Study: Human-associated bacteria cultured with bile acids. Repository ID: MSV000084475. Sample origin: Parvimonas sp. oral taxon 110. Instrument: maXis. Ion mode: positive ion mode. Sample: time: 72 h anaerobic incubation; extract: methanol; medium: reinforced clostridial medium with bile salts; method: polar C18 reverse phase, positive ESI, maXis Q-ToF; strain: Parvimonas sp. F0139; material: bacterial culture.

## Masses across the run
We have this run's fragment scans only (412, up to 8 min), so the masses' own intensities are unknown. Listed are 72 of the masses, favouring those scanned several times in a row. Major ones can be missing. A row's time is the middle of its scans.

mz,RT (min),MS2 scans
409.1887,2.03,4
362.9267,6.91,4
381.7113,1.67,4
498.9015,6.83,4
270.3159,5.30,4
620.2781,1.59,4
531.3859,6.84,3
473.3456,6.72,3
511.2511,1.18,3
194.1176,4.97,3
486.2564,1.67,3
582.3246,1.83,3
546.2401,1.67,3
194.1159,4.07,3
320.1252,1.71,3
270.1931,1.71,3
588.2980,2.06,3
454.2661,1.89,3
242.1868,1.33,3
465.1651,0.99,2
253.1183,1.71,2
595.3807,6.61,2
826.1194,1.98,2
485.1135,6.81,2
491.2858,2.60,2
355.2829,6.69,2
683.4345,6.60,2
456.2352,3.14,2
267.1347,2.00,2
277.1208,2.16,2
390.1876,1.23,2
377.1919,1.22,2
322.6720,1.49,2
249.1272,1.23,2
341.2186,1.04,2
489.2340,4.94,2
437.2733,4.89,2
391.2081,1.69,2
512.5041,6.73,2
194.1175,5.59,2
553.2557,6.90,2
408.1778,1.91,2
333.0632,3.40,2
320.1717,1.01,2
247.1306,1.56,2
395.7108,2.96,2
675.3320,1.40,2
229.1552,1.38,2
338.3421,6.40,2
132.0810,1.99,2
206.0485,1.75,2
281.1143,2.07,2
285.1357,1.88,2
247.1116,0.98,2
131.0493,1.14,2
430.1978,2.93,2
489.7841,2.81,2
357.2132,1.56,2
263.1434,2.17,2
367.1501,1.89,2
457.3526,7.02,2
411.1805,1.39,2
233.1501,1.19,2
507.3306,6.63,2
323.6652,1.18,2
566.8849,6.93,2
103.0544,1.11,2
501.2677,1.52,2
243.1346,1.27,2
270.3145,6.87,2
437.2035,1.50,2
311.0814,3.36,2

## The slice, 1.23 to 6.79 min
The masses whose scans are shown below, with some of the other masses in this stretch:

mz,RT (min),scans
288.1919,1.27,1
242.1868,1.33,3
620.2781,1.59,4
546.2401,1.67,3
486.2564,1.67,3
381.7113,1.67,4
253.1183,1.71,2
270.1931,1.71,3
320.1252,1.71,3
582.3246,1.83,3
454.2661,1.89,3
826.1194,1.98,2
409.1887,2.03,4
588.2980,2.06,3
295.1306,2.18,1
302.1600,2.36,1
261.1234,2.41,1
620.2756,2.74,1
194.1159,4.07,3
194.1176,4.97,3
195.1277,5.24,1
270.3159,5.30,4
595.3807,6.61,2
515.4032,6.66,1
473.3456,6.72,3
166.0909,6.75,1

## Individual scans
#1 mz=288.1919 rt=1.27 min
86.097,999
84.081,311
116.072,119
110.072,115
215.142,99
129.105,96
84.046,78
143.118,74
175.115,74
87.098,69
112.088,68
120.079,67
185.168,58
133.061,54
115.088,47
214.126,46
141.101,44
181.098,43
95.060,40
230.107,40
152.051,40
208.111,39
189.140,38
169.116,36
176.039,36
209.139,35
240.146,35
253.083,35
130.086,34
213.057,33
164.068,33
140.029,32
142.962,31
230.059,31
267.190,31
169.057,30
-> Likely formula C13H25N3O4 ([M+H]+, ion C13H26N3O4+). Estimated probability 0.93. Likely class: Carboxylic acids and derivatives.
Assigned peaks: m/z 143.118 C7H15N2O+; m/z 141.101 C7H13N2O+; m/z 133.061 C4H9N2O3+; m/z 112.088 C5H10N3+; m/z 110.072 C5H8N3+; m/z 95.060 C5H7N2+; m/z 86.097 C5H12N+; m/z 84.081 C5H10N+
Chance of each structure for C13H25N3O4 [M+H]+: 0.22 Leu-Gly-Val, CC(C)CC(N)C(=O)NCC(=O)NC(C(=O)O)C(C)C; 0.06 Gly-Ile-Val, CCC(C)C(NC(=O)CN)C(=O)NC(C(=O)O)C(C)C; 0.04 Ile-Gly-Val, CCC(C)C(N)C(=O)NCC(=O)NC(C(=O)O)C(C)C; 0.68 other

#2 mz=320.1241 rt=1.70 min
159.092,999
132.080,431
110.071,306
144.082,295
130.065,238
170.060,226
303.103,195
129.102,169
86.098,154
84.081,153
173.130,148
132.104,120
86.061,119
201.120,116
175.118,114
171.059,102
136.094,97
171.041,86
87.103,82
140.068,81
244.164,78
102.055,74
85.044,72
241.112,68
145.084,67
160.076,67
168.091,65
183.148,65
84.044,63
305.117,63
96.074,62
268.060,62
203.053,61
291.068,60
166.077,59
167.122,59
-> Likely formula C15H17N3O5 ([M+H]+, ion C15H18N3O5+). Estimated probability 0.96. Likely class: Carboxylic acids and derivatives.
Assigned peaks: m/z 171.041 C6H7N2O4+; m/z 170.060 C11H8NO+; m/z 160.076 C10H10NO+; m/z 159.092 C10H11N2+; m/z 132.080 C9H10N+; m/z 130.065 C9H8N+; m/z 129.102 C6H13N2O+; m/z 110.071 C5H8N3+; m/z 102.055 C4H8NO2+; m/z 86.061 C4H8NO+; m/z 84.081 C5H10N+; m/z 84.044 C4H6NO+
Chance of each structure for C15H17N3O5 [M+H]+: 0.43 Tryptophyl-Aspartate, NC(Cc1c[nH]c2ccccc12)C(=O)NC(CC(=O)O)C(=O)O; 0.04 aspartyltryptophan, NC(CC(=O)O)C(=O)NC(Cc1c[nH]c2ccccc12)C(=O)O; 0.53 other

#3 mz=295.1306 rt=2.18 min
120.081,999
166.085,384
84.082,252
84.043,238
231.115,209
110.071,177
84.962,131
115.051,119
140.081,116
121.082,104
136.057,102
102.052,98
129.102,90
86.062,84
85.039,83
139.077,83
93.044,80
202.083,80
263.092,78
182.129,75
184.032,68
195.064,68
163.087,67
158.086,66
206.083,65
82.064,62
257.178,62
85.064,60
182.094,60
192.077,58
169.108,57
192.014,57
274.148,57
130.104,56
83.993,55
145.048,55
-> [M+H]+ of C14H18N2O5; best candidate, uncertain: Glutamylphenylalanine, NC(CCC(=O)NC(Cc1ccccc1)C(=O)O)C(=O)O.

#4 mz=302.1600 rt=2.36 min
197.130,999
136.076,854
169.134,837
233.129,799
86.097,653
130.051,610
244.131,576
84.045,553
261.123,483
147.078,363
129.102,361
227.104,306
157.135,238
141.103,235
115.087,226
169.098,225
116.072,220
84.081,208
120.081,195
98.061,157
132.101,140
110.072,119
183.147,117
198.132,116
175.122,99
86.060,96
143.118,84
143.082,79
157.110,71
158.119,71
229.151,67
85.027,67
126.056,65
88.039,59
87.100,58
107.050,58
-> Fragments with one fitting formula: 169.134 C9H17N2O+, 141.103 C7H13N2O+, 136.076 C8H10NO+, 130.051 C5H8NO3+, 126.056 C6H8NO2+, 120.081 C8H10N+, 116.072 C5H10NO2+, 115.087 C5H11N2O+, 98.061 C5H8NO+, 88.039 C3H6NO2+, 86.097 C5H12N+, 86.060 C4H8NO+, 84.081 C5H10N+, 84.045 C4H6NO+.

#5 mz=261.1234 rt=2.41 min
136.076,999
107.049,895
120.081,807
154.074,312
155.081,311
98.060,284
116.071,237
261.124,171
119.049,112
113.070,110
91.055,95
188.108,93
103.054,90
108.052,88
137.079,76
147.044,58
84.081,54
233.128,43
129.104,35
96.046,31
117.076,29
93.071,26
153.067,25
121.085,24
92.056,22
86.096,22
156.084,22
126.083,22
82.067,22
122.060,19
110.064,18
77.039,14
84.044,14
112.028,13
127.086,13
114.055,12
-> Level 3: C14H16N2O3 | [M+H]+ | cyclo(tyrosyl-prolyl) or isomer | c1cc(CC2NC(=O)C3CCCN3C2=O)ccc1O. Belongs to Organic acids and derivatives / Carboxylic acids and derivatives.
Assigned peaks: m/z 261.124 C14H17N2O3+ precursor; m/z 233.128 C13H17N2O2+ (loss of CO); m/z 188.108 C12H14NO+ (loss of C2H3NO2); m/z 155.081 C7H11N2O2+; m/z 154.074 C7H10N2O2+•; m/z 147.044 C9H7O2+; m/z 136.076 C8H10NO+; m/z 127.086 C6H11N2O+; m/z 122.060 C7H8NO+; m/z 119.049 C8H7O+; m/z 114.055 C5H8NO2+; m/z 113.070 C5H9N2O+; m/z 107.049 C7H7O+; m/z 98.060 C5H8NO+; m/z 91.055 C7H7+; m/z 77.039 C6H5+

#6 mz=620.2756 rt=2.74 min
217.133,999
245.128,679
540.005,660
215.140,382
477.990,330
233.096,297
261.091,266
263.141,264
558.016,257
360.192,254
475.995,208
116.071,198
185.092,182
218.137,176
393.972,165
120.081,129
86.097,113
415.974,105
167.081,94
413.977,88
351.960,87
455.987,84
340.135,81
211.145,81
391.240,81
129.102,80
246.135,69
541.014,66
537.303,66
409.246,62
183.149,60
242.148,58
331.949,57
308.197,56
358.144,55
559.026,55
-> Likely formula C29H41N5O8S ([M+H]+, ion C29H42N5O8S+). Estimated probability 0.95. Likely class: Polypeptides.
Assigned peaks: m/z 358.144 C15H24N3O5S+; m/z 308.197 C16H26N3O3+; m/z 246.135 C12H16N5O+; m/z 245.128 C14H17N2O2+; m/z 217.133 C13H17N2O+; m/z 215.140 C10H19N2O3+; m/z 185.092 C8H13N2O3+; m/z 183.149 C10H19N2O+; m/z 167.081 C8H11N2O2+; m/z 129.102 C6H13N2O+; m/z 120.081 C8H10N+; m/z 116.071 C5H10NO2+; m/z 86.097 C5H12N+
Chance of each structure for C29H41N5O8S [M+H]+: 0.12 CSCCC(NC(=O)C(N)CCC(=O)O)C(=O)N1CCCC1C(=O)NC(Cc1ccccc1)C(=O)N1CCCC1C(=O)O (in silico); 0.03 CSCCC(N)C(=O)NC(CCC(=O)O)C(=O)N1CCCC1C(=O)NC(Cc1ccccc1)C(=O)N1CCCC1C(=O)O (in silico); 0.85 other

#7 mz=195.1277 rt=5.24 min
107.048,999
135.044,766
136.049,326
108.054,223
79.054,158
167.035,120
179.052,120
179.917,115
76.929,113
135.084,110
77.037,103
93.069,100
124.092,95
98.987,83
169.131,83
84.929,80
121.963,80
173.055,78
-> No confident match or formula.

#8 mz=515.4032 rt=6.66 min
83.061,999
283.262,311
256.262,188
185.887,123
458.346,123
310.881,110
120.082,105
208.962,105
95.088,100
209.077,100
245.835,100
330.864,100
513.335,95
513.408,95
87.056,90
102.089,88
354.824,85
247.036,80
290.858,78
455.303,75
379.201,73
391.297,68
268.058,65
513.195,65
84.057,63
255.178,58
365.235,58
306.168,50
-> Fragments with one fitting formula: 87.056 C3H7N2O+, 83.061 C4H7N2+.

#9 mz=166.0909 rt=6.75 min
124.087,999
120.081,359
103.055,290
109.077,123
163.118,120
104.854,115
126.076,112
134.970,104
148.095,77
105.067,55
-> Unassigned.

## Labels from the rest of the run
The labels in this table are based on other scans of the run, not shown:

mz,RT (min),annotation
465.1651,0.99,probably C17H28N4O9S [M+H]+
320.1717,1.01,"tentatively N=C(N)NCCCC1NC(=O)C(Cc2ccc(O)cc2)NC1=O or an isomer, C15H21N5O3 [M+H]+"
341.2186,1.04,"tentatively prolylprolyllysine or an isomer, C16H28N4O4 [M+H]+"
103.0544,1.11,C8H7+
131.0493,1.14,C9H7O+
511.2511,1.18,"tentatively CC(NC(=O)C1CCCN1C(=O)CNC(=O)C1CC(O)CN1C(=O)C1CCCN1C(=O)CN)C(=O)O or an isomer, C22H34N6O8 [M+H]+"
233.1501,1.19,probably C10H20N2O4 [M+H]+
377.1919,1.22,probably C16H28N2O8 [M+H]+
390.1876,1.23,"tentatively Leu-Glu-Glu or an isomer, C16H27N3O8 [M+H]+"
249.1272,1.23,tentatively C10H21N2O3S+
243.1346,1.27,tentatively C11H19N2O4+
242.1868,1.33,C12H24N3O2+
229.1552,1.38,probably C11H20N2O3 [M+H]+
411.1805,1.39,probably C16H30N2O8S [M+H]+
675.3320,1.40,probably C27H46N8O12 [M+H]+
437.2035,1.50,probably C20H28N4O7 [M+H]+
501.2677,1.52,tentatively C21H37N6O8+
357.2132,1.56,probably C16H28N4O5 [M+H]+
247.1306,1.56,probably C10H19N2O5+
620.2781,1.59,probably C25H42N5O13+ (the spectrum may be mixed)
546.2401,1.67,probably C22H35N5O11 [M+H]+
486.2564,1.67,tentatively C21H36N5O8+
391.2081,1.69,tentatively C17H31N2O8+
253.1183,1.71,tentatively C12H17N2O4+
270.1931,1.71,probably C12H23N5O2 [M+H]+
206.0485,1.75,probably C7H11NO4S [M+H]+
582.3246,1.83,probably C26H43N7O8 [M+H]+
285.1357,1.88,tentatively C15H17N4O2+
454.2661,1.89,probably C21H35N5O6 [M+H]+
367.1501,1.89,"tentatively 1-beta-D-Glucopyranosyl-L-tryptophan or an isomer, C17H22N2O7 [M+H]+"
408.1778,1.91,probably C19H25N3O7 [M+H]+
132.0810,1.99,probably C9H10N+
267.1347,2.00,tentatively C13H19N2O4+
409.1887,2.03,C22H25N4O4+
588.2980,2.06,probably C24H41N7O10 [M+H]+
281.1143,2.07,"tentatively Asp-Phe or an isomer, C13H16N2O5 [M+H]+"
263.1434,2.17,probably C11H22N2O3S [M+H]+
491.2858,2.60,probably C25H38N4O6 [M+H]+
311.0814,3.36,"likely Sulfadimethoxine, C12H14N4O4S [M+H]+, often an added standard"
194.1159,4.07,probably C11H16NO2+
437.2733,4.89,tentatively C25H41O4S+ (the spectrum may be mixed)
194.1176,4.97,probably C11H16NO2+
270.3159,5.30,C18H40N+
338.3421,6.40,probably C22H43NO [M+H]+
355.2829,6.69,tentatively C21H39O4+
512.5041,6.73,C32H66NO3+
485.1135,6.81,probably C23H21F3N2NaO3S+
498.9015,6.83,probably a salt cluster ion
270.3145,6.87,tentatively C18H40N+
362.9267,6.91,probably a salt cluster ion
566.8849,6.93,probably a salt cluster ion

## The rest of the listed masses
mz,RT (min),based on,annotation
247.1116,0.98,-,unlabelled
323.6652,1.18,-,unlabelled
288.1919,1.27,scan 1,probably C13H25N3O4 [M+H]+
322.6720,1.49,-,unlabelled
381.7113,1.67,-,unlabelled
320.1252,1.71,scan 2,probably C15H17N3O5 [M+H]+
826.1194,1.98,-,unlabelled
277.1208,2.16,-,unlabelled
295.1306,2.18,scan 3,"tentatively Glutamylphenylalanine, C14H18N2O5 [M+H]+"
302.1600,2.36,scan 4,unlabelled
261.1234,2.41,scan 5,"tentatively cyclo(tyrosyl-prolyl) or an isomer, C14H16N2O3 [M+H]+"
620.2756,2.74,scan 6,probably C29H41N5O8S [M+H]+
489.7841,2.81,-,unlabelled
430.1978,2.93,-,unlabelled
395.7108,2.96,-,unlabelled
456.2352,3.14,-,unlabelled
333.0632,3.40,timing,"probably [M+Na]+ of the molecule that gives 311.0814 (likely Sulfadimethoxine), often an added standard"
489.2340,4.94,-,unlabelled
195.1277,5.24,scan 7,unlabelled
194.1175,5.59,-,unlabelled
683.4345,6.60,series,"probably a PEG-type polymer or detergent, one of a series with steps of C2H4O"
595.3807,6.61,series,"probably a PEG-type polymer or detergent, one of a series with steps of C2H4O"
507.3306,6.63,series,"probably a PEG-type polymer or detergent, one of a series with steps of C2H4O"
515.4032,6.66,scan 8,unlabelled
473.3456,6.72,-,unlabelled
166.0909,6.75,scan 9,unlabelled
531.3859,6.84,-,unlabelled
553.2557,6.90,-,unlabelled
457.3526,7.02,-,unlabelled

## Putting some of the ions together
- At 3.36 min, 2 masses probably come from one molecule, likely Sulfadimethoxine (C12H14N4O4S), often an added standard: 311.0814 [M+H]+ and 333.0632 [M+Na]+.